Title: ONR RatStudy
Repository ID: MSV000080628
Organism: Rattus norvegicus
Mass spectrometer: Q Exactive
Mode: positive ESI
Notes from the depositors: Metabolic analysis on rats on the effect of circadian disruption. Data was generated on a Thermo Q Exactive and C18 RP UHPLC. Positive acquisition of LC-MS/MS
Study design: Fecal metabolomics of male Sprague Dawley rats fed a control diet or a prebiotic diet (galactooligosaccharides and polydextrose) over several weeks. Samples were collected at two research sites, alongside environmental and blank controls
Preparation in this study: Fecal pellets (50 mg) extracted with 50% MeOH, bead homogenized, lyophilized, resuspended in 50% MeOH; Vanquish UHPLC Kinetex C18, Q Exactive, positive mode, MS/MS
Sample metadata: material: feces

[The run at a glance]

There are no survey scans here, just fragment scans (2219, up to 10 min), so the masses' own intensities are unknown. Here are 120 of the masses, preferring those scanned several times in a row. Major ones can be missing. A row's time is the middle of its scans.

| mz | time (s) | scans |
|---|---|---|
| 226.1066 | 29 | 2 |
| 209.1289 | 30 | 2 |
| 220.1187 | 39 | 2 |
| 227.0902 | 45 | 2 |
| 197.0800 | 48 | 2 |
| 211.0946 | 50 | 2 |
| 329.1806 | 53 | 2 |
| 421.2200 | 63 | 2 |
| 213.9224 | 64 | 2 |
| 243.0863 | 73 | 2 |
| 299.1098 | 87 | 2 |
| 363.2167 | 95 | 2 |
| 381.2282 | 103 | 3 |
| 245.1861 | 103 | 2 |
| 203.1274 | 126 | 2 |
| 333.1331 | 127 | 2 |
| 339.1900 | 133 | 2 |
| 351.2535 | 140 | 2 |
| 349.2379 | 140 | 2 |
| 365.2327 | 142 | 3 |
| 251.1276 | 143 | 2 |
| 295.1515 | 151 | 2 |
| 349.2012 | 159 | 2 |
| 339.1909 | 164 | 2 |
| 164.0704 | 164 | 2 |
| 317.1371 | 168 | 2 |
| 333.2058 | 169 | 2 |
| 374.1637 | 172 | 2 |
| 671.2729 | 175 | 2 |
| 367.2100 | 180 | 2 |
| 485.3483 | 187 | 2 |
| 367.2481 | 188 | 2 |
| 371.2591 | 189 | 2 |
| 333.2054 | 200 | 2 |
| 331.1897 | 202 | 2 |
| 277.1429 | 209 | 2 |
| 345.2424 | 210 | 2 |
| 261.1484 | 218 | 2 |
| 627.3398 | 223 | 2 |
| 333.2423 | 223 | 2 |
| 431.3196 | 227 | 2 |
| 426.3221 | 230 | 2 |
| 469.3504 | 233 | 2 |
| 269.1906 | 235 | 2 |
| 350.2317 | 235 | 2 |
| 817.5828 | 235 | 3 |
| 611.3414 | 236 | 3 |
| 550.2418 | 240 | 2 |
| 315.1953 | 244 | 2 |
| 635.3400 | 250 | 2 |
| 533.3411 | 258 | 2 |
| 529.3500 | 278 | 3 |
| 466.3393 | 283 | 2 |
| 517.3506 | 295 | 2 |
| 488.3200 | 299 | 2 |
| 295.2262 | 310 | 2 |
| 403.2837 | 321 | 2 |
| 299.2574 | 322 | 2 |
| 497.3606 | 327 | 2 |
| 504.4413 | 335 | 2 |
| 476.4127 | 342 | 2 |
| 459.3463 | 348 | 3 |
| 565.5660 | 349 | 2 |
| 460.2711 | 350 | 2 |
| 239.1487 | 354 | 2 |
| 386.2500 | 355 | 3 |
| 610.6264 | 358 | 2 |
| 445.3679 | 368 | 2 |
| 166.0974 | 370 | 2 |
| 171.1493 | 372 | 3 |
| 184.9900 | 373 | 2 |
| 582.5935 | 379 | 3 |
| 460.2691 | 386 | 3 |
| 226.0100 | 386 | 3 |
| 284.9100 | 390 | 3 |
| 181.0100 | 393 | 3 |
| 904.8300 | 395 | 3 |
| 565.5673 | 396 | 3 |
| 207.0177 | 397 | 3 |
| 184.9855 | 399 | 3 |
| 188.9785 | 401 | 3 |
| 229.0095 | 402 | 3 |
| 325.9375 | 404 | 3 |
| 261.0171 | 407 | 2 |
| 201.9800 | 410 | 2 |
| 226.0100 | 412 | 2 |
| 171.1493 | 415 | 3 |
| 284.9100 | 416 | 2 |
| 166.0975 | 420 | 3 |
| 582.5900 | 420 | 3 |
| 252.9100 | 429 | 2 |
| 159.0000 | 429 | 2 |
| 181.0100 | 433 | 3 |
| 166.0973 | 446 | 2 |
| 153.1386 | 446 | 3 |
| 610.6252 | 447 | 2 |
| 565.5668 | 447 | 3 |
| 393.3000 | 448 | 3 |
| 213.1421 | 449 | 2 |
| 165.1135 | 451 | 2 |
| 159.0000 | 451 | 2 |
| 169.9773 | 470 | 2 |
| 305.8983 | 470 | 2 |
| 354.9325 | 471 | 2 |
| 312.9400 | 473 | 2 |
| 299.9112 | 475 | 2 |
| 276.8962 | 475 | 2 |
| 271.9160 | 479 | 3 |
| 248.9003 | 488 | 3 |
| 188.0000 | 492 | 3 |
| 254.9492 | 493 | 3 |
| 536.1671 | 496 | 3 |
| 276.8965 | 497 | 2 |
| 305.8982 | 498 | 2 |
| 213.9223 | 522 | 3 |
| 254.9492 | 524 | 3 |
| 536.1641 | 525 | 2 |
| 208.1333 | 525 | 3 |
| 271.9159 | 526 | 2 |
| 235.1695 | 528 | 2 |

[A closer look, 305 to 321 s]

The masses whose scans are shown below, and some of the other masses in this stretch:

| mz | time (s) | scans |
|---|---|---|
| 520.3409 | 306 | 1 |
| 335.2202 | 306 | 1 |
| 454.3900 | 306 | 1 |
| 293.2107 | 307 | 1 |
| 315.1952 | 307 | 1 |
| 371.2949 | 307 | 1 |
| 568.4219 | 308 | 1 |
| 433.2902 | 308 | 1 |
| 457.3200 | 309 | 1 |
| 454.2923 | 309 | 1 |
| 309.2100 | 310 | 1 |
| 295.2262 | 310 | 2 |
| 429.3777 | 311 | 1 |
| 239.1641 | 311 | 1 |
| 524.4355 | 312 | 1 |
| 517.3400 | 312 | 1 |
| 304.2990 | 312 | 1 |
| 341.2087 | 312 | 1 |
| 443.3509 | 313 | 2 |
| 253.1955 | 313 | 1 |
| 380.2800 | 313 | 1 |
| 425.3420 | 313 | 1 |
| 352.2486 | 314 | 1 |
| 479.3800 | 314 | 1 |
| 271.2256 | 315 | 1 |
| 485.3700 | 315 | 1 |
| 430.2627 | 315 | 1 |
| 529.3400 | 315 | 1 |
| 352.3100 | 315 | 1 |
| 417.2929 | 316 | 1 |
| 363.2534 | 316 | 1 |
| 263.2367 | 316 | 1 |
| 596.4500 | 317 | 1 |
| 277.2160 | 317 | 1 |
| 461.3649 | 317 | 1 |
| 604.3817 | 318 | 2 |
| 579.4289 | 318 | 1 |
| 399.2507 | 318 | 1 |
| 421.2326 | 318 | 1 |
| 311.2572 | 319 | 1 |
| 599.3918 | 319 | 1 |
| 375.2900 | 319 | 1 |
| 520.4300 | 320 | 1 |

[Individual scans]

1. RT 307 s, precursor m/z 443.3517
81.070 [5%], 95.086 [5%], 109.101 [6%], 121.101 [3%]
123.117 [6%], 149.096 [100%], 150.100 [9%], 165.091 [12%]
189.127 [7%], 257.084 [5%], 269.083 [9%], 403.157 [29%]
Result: Ion formula C29H47O3+; adduct and structure open.
Peak assignments: 81.070 = C6H9+; 95.086 = C7H11+; 109.101 = C8H13+; 123.117 = C9H15+; 149.096 = C10H13O+; 165.091 = C10H13O2+; 189.127 = C13H17O+

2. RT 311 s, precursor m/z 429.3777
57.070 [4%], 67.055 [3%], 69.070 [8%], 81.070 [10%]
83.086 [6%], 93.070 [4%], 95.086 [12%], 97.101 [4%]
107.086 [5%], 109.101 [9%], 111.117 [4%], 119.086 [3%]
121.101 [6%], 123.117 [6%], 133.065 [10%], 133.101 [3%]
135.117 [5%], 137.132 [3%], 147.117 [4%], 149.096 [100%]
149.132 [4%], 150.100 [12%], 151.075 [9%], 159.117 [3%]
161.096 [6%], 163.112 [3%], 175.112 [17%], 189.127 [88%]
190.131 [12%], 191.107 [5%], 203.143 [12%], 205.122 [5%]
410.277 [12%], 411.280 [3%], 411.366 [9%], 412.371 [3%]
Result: By mass alone: 123.117 C9H15+, 109.101 C8H13+, 95.086 C7H11+, 83.086 C6H11+, 81.070 C6H9+, 69.070 C5H9+.

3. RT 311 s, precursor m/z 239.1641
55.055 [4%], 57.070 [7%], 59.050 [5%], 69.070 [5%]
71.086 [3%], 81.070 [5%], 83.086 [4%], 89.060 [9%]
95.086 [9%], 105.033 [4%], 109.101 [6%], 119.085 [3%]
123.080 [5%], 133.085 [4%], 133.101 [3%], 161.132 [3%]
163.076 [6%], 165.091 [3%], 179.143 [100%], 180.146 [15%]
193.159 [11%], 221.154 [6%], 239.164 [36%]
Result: Tentatively 3,4-Dimethyl-5-pentyl-2-furanpropanoic acid, CCCCCc1oc(CCC(=O)O)c(C)c1C (C14H22O3, [M+H]+).
Peak assignments: 55.055 = C4H7+; 57.070 = C4H9+; 59.050 = C3H7O+; 69.070 = C5H9+; 81.070 = C6H9+; 83.086 = C6H11+; 95.086 = C7H11+; 105.033 = C7H5O+; 109.101 = C8H13+; 123.080 = C8H11O+; 179.143 = C12H19O+; 193.159 = C13H21O+; 221.154 = C14H21O2+; 239.164 = C14H23O3+ precursor
Candidates for C14H22O3 [M+H]+, with the chance of each: 3,4-Dimethyl-5-pentyl-2-furanpropanoic acid, CCCCCc1oc(CCC(=O)O)c(C)c1C: 55%; 2-(4-ethyl-2-oxo-3-pentylcyclopent-3-en-1-yl)acetic acid, CCCCCC1=C(CC)CC(CC(=O)O)C1=O: 7%; none of these: 38%

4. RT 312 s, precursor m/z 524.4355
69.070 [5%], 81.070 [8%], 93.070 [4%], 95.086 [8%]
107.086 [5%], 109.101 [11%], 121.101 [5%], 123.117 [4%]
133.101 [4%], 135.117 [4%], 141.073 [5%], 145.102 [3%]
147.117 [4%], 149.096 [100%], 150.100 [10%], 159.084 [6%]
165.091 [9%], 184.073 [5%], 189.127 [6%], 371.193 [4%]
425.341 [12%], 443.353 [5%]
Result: By mass alone: 109.101 C8H13+, 107.086 C8H11+, 95.086 C7H11+, 81.070 C6H9+.

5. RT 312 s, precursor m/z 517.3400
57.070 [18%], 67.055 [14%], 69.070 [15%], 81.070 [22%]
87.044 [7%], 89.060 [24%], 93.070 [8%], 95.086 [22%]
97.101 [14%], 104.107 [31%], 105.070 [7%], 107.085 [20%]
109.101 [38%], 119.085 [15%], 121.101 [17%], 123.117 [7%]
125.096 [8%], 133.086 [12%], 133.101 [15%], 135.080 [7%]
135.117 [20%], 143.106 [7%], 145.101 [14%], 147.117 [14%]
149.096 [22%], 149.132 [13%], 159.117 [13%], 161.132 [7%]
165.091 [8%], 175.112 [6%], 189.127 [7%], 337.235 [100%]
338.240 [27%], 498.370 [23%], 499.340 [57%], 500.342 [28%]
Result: By mass alone: 161.132 C12H17+, 159.117 C12H15+, 149.132 C11H17+, 147.117 C11H15+, 145.101 C11H13+, 135.117 C10H15+, 133.101 C10H13+, 123.117 C9H15+, 119.085 C9H11+, 109.101 C8H13+, 107.085 C8H11+, 105.070 C8H9+, 104.107 C5H14NO+, 97.101 C7H13+, 95.086 C7H11+, 93.070 C7H9+, 89.060 C4H9O2+, 87.044 C4H7O2+, 81.070 C6H9+, 69.070 C5H9+, 67.055 C5H7+, 57.070 C4H9+. Possible markers: 104.107 (choline), 89.060 (polyethylene glycol unit).

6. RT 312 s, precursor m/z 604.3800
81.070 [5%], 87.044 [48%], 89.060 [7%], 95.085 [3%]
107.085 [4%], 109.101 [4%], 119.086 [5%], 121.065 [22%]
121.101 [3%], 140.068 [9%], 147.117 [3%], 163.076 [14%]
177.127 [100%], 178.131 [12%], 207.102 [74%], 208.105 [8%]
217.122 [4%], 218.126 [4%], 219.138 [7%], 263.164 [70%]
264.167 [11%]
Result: Likely Cc1cc(CCC(=O)OCCOCCOCCOC(=O)CCc2cc(C)c(O)c(C(C)(C)C)c2)cc(C(C)(C)C)c1O (C34H50O8, [M+NH4]+). Likely class: Benzene and substituted derivatives.
Peak assignments: 81.070 = C6H9+; 87.044 = C4H7O2+; 119.086 = C9H11+; 121.065 = C8H9O+; 163.076 = C10H11O2+; 177.127 = C12H17O+ from *Cc1cc(C)c(O)c(C(C)(C)C)c1; 207.102 = C12H15O3+; 217.122 = C14H17O2+; 219.138 = C14H19O2+ from *C(=O)CCc1cc(C)c(O)c(C(C)(C)C)c1; 263.164 = C16H23O3+ from *CCOC(=O)CCc1cc(C)c(O)c(C(C)(C)C)c1
Candidates for C34H50O8 [M+NH4]+, with the chance of each: Cc1cc(CCC(=O)OCCOCCOCCOC(=O)CCc2cc(C)c(O)c(C(C)(C)C)c2)cc(C(C)(C)C)c1O: 84%; none of these: 16%

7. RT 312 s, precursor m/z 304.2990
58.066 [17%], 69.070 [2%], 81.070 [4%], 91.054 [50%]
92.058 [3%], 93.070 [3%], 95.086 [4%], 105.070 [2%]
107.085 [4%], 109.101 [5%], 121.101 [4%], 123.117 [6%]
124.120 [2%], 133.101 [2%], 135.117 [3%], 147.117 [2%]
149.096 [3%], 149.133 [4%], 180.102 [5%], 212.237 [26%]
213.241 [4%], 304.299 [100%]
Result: [M]+ of C21H38N; a weak lead is Benzododecinium, CCCCCCCCCCCC[N+](C)(C)Cc1ccccc1 or something close to it.
Peak assignments: 58.066 = C3H8N+; 81.070 = C6H9+; 91.054 = C7H7+; 93.070 = C7H9+; 95.086 = C7H11+; 107.085 = C8H11+; 109.101 = C8H13+; 123.117 = C9H15+; 135.117 = C10H15+; 149.133 = C11H17+; 212.237 = C14H30N+; 304.299 = C21H38N+ precursor

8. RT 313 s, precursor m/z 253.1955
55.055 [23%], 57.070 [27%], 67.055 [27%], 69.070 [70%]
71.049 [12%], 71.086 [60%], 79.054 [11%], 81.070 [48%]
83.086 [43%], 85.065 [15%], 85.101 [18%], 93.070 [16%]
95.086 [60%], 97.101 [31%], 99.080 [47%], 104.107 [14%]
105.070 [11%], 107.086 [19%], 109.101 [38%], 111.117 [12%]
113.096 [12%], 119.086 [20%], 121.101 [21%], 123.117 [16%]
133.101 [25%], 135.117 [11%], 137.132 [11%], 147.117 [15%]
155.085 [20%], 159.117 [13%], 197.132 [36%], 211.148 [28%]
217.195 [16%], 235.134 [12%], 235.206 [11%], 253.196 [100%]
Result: Ion formula C19H25+; adduct and structure open.
Peak assignments: 55.055 = C4H7+; 57.070 = C4H9+; 67.055 = C5H7+; 69.070 = C5H9+; 71.086 = C5H11+; 79.054 = C6H7+; 81.070 = C6H9+; 83.086 = C6H11+; 85.101 = C6H13+; 93.070 = C7H9+; 95.086 = C7H11+; 97.101 = C7H13+; 105.070 = C8H9+; 107.086 = C8H11+; 109.101 = C8H13+; 111.117 = C8H15+; 119.086 = C9H11+; 123.117 = C9H15+; 133.101 = C10H13+; 135.117 = C10H15+; 137.132 = C10H17+; 147.117 = C11H15+; 155.085 = C12H11+; 159.117 = C12H15+; 197.132 = C15H17+; 211.148 = C16H19+; 253.196 = C19H25+ precursor

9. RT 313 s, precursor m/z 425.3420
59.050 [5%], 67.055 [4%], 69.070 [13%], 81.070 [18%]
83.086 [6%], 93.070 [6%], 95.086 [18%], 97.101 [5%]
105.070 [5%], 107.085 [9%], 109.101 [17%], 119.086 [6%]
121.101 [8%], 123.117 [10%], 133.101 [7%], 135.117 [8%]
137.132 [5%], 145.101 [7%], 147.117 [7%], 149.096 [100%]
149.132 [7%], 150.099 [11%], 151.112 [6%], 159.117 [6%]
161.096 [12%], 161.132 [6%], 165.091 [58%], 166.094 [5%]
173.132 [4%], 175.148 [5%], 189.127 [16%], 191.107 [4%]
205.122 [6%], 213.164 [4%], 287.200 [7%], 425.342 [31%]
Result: Ion formula C29H45O2+; adduct and structure open.
Peak assignments: 59.050 = C3H7O+; 67.055 = C5H7+; 69.070 = C5H9+; 81.070 = C6H9+; 83.086 = C6H11+; 93.070 = C7H9+; 95.086 = C7H11+; 97.101 = C7H13+; 105.070 = C8H9+; 107.085 = C8H11+; 109.101 = C8H13+; 119.086 = C9H11+; 123.117 = C9H15+; 133.101 = C10H13+; 135.117 = C10H15+; 137.132 = C10H17+; 145.101 = C11H13+; 147.117 = C11H15+; 149.096 = C10H13O+; 149.132 = C11H17+; 151.112 = C10H15O+; 159.117 = C12H15+; 161.096 = C11H13O+; 161.132 = C12H17+; 165.091 = C10H13O2+; 175.148 = C13H19+; 189.127 = C13H17O+; 191.107 = C12H15O2+; 205.122 = C13H17O2+; 213.164 = C16H21+; 287.200 = C19H27O2+; 425.342 = C29H45O2+ precursor

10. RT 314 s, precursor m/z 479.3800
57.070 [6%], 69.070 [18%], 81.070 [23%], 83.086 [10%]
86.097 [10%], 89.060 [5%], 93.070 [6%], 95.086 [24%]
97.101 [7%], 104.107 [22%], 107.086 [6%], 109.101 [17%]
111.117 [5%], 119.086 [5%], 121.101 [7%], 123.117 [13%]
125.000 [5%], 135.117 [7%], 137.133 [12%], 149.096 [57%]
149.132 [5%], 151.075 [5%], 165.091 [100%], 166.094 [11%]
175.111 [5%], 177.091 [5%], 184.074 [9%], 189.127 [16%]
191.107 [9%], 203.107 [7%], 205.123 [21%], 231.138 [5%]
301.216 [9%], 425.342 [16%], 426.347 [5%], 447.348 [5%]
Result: By mass alone: 137.133 C10H17+, 135.117 C10H15+, 123.117 C9H15+, 109.101 C8H13+, 107.086 C8H11+, 104.107 C5H14NO+, 97.101 C7H13+, 95.086 C7H11+, 93.070 C7H9+, 89.060 C4H9O2+, 86.097 C5H12N+, 83.086 C6H11+, 81.070 C6H9+, 69.070 C5H9+, 57.070 C4H9+. Possible markers: 104.107 (choline).

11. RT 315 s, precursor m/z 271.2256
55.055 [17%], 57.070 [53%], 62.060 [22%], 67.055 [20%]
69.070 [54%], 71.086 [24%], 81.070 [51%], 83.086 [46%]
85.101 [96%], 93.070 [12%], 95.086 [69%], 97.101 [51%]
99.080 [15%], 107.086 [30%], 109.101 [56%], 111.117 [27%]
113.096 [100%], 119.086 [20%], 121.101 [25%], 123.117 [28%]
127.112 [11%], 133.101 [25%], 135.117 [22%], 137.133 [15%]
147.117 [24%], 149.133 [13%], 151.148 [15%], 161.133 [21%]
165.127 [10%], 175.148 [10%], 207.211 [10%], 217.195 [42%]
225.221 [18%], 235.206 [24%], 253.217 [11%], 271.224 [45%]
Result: C16H31O3+; most likely C16H30O3 as [M+H]+. No structure assigned. Likely class: Fatty Acyls.
Peak assignments: 55.055 = C4H7+; 57.070 = C4H9+; 67.055 = C5H7+; 69.070 = C5H9+; 71.086 = C5H11+; 81.070 = C6H9+; 83.086 = C6H11+; 85.101 = C6H13+; 93.070 = C7H9+; 95.086 = C7H11+; 97.101 = C7H13+; 99.080 = C6H11O+; 107.086 = C8H11+; 109.101 = C8H13+; 111.117 = C8H15+; 113.096 = C7H13O+; 119.086 = C9H11+; 123.117 = C9H15+; 127.112 = C8H15O+; 133.101 = C10H13+; 135.117 = C10H15+; 137.133 = C10H17+; 147.117 = C11H15+; 149.133 = C11H17+; 151.148 = C11H19+; 175.148 = C13H19+; 207.211 = C15H27+; 217.195 = C16H25+; 225.221 = C15H29O+; 235.206 = C16H27O+; 253.217 = C16H29O2+

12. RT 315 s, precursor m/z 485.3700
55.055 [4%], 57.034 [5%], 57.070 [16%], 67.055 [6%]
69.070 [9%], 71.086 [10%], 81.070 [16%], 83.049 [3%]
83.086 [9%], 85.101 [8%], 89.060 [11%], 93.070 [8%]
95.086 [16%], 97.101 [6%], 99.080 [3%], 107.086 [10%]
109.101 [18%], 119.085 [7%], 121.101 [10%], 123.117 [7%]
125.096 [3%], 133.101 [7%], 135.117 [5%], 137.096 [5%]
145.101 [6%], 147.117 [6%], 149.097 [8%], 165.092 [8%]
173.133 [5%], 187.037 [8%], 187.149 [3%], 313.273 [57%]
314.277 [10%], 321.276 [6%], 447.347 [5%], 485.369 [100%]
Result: By mass alone: 173.133 C13H17+, 149.097 C10H13O+, 147.117 C11H15+, 145.101 C11H13+, 135.117 C10H15+, 133.101 C10H13+, 123.117 C9H15+, 119.085 C9H11+, 109.101 C8H13+, 107.086 C8H11+, 97.101 C7H13+, 95.086 C7H11+, 93.070 C7H9+, 89.060 C4H9O2+, 85.101 C6H13+, 83.086 C6H11+, 81.070 C6H9+, 71.086 C5H11+, 69.070 C5H9+, 67.055 C5H7+, 57.070 C4H9+, 57.034 C3H5O+, 55.055 C4H7+. Possible markers: 89.060 (polyethylene glycol unit). Formula candidates: C25H49N4O5+ 0.12.

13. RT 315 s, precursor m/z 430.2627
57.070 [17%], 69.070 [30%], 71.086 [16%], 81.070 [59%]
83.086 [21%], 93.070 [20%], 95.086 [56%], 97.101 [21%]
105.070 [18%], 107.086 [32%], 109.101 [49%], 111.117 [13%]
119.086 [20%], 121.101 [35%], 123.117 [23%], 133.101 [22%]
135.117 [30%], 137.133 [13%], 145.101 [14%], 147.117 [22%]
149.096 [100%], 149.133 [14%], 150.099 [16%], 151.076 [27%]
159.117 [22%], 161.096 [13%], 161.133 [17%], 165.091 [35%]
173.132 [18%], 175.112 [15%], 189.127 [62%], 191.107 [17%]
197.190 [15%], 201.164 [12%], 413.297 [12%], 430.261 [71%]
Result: By mass alone: 173.132 C13H17+, 161.133 C12H17+, 159.117 C12H15+, 149.133 C11H17+, 147.117 C11H15+, 145.101 C11H13+, 137.133 C10H17+, 135.117 C10H15+, 133.101 C10H13+, 123.117 C9H15+, 119.086 C9H11+, 111.117 C8H15+, 109.101 C8H13+, 107.086 C8H11+, 105.070 C8H9+, 97.101 C7H13+, 95.086 C7H11+, 93.070 C7H9+, 83.086 C6H11+, 81.070 C6H9+, 71.086 C5H11+, 69.070 C5H9+, 57.070 C4H9+. Formula candidates: C22H40NO5S+ 0.45; C18H40NO10+ 0.08.

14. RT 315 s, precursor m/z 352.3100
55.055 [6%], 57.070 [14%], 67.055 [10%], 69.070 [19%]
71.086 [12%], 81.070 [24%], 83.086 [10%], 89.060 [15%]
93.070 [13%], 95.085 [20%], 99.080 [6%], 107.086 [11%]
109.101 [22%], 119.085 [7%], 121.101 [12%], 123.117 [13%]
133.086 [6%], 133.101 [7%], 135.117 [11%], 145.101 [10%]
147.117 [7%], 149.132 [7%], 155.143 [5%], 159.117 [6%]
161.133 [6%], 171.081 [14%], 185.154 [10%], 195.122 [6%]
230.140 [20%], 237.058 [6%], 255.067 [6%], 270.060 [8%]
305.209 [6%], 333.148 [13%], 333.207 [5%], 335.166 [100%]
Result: By mass alone: 149.132 C11H17+, 147.117 C11H15+, 145.101 C11H13+, 135.117 C10H15+, 133.101 C10H13+, 123.117 C9H15+, 119.085 C9H11+, 109.101 C8H13+, 107.086 C8H11+, 95.085 C7H11+, 93.070 C7H9+, 89.060 C4H9O2+, 83.086 C6H11+, 81.070 C6H9+, 71.086 C5H11+, 69.070 C5H9+, 67.055 C5H7+, 57.070 C4H9+, 55.055 C4H7+.

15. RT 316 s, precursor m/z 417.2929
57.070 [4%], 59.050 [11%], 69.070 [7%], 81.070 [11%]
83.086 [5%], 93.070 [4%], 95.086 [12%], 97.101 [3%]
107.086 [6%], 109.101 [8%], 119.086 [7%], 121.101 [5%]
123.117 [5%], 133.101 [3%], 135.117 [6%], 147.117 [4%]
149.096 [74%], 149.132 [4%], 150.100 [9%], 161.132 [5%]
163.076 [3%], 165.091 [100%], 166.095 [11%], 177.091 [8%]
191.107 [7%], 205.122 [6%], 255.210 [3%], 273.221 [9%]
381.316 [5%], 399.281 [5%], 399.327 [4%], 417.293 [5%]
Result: By mass alone: 135.117 C10H15+, 119.086 C9H11+, 109.101 C8H13+, 107.086 C8H11+, 95.086 C7H11+, 81.070 C6H9+, 69.070 C5H9+, 59.050 C3H7O+. Formula candidates: C21H41N2O6+ 0.33.

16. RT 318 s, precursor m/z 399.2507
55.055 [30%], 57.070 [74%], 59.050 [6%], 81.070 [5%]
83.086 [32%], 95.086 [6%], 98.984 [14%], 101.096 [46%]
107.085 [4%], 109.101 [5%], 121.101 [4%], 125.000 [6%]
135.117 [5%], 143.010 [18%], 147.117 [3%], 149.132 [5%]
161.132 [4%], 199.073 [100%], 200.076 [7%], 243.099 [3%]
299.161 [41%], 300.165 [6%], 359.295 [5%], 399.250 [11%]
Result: Ion formula C18H40O7P+; adduct and structure open.
Peak assignments: 55.055 = C4H7+; 57.070 = C4H9+; 59.050 = C3H7O+; 81.070 = C6H9+; 83.086 = C6H11+; 95.086 = C7H11+; 98.984 = H4O4P+; 101.096 = C6H13O+; 109.101 = C8H13+; 125.000 = C2H6O4P+; 135.117 = C10H15+; 143.010 = C2H8O5P+; 149.132 = C11H17+; 199.073 = C6H16O5P+; 299.161 = C12H28O6P+; 399.250 = C18H40O7P+ precursor

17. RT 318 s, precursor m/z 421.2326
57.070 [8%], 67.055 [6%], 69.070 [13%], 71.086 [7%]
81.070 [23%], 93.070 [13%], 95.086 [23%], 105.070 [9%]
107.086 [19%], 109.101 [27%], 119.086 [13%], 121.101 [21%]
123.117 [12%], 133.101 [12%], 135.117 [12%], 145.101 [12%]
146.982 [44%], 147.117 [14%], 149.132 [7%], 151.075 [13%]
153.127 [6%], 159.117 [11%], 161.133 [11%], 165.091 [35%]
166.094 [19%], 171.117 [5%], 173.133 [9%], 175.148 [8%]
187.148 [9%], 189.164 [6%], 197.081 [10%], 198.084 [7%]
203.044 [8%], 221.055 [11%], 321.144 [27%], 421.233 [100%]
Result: C18H39O7P, seen as [M+Na]+; assigned to Tri(butoxyethyl)phosphate, CCCCOCCOP(=O)(OCCOCCCC)OCCOCCCC. This scan alone may not settle the call.
Peak assignments: 57.070 = C4H9+ from *CCCC; 67.055 = C5H7+; 69.070 = C5H9+; 71.086 = C5H11+; 81.070 = C6H9+; 93.070 = C7H9+; 95.086 = C7H11+; 105.070 = C8H9+; 107.086 = C8H11+; 109.101 = C8H13+; 119.086 = C9H11+; 123.117 = C9H15+; 133.101 = C10H13+; 135.117 = C10H15+; 145.101 = C11H13+; 146.982 = C2H5NaO4P+; 147.117 = C11H15+; 149.132 = C11H17+; 151.075 = C9H11O2+; 153.127 = C10H17O+; 159.117 = C12H15+; 161.133 = C12H17+; 165.091 = C10H13O2+; 171.117 = C13H15+; 173.133 = C13H17+; 175.148 = C13H19+; 187.148 = C14H19+; 189.164 = C14H21+; 197.081 = C10H13O4+; 203.044 = C6H13NaO4P+; 221.055 = C6H15NaO5P+; 321.144 = C12H27NaO6P+; 421.233 = C18H39NaO7P+ precursor
Candidates for C18H39O7P [M+Na]+, with the chance of each: Tri(butoxyethyl)phosphate, CCCCOCCOP(=O)(OCCOCCCC)OCCOCCCC: 91%; none of these: 9%

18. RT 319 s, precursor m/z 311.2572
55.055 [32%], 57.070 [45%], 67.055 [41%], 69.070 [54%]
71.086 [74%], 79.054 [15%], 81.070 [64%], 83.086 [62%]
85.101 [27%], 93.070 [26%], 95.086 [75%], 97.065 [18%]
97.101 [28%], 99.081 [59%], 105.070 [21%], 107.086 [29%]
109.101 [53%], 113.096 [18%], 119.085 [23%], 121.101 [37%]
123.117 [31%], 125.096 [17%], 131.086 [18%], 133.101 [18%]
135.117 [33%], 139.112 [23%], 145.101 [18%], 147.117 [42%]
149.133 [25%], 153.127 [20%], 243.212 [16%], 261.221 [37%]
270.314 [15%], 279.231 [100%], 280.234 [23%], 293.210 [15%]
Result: Ion formula C19H35O3+; adduct and structure open.
Peak assignments: 55.055 = C4H7+; 57.070 = C4H9+; 67.055 = C5H7+; 69.070 = C5H9+; 71.086 = C5H11+; 79.054 = C6H7+; 81.070 = C6H9+; 83.086 = C6H11+; 85.101 = C6H13+; 93.070 = C7H9+; 95.086 = C7H11+; 97.065 = C6H9O+; 97.101 = C7H13+; 99.081 = C6H11O+; 105.070 = C8H9+; 107.086 = C8H11+; 109.101 = C8H13+; 113.096 = C7H13O+; 119.085 = C9H11+; 123.117 = C9H15+; 125.096 = C8H13O+; 131.086 = C10H11+; 133.101 = C10H13+; 135.117 = C10H15+; 139.112 = C9H15O+; 145.101 = C11H13+; 147.117 = C11H15+; 149.133 = C11H17+; 153.127 = C10H17O+; 243.212 = C18H27+; 261.221 = C18H29O+; 279.231 = C18H31O2+

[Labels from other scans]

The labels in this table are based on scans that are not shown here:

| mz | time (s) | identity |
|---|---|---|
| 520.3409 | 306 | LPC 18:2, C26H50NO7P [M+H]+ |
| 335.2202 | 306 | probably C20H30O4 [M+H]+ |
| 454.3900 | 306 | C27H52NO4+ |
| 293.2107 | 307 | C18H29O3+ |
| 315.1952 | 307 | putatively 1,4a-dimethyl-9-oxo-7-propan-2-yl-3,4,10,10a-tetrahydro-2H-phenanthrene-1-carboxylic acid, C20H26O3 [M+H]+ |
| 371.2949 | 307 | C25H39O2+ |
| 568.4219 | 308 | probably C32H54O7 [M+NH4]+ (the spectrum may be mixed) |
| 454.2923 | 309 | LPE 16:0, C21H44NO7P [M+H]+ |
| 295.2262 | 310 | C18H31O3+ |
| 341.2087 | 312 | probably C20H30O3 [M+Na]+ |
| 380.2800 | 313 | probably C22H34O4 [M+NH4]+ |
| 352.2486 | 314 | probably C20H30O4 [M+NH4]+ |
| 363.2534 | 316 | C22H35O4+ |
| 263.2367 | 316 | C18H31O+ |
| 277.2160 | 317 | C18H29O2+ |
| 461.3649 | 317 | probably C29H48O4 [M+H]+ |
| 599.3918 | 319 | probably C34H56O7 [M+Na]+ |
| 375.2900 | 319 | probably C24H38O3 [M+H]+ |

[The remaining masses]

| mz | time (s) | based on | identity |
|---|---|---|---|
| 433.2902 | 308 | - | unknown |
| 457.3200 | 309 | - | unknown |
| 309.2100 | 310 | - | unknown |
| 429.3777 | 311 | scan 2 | unknown |
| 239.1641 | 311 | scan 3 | tentatively 3,4-Dimethyl-5-pentyl-2-furanpropanoic acid, C14H22O3 [M+H]+ |
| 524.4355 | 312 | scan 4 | unknown |
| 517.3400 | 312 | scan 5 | unknown |
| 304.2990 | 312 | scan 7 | tentatively Benzododecinium or an isomer, C21H38N [M]+, usually a lab contaminant |
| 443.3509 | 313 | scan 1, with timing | probably [M+H-H2O]+ of the molecule that gives 461.3649 (C29H48O4) |
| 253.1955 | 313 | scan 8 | C19H25+ |
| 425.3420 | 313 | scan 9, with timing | probably [M+H-2H2O]+ of the molecule that gives 461.3649 (C29H48O4) |
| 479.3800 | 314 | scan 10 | unknown |
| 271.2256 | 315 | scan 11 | probably C16H30O3 [M+H]+ |
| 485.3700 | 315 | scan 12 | unknown |
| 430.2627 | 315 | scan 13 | unknown |
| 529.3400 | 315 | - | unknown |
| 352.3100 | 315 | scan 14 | unknown |
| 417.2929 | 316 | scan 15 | unknown |
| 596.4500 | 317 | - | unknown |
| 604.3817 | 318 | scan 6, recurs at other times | likely Cc1cc(CCC(=O)OCCOCCOCCOC(=O)CCc2cc(C)c(O)c(C(C)(C)C)c2)cc(C(C)(C)C)c1O, C34H50O8 [M+NH4]+, usually a lab contaminant (perhaps background, or a peak's tail) |
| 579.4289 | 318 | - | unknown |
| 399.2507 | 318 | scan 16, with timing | probably [M+H]+ of the molecule that gives 421.2326 (likely Tri(butoxyethyl)phosphate), usually a lab contaminant |
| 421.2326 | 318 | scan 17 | likely Tri(butoxyethyl)phosphate, C18H39O7P [M+Na]+, usually a lab contaminant |
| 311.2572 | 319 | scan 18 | C19H35O3+ |
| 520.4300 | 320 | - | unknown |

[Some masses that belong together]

- At 317 s, 3 masses probably come from one molecule, C29H48O4: 461.3649 [M+H]+, 443.3509 [M+H-H2O]+ and 425.3420 [M+H-2H2O]+.
- At 318 s, 2 masses probably come from one molecule, likely Tri(butoxyethyl)phosphate (C18H39O7P), usually a lab contaminant: 421.2326 [M+Na]+ and 399.2507 [M+H]+.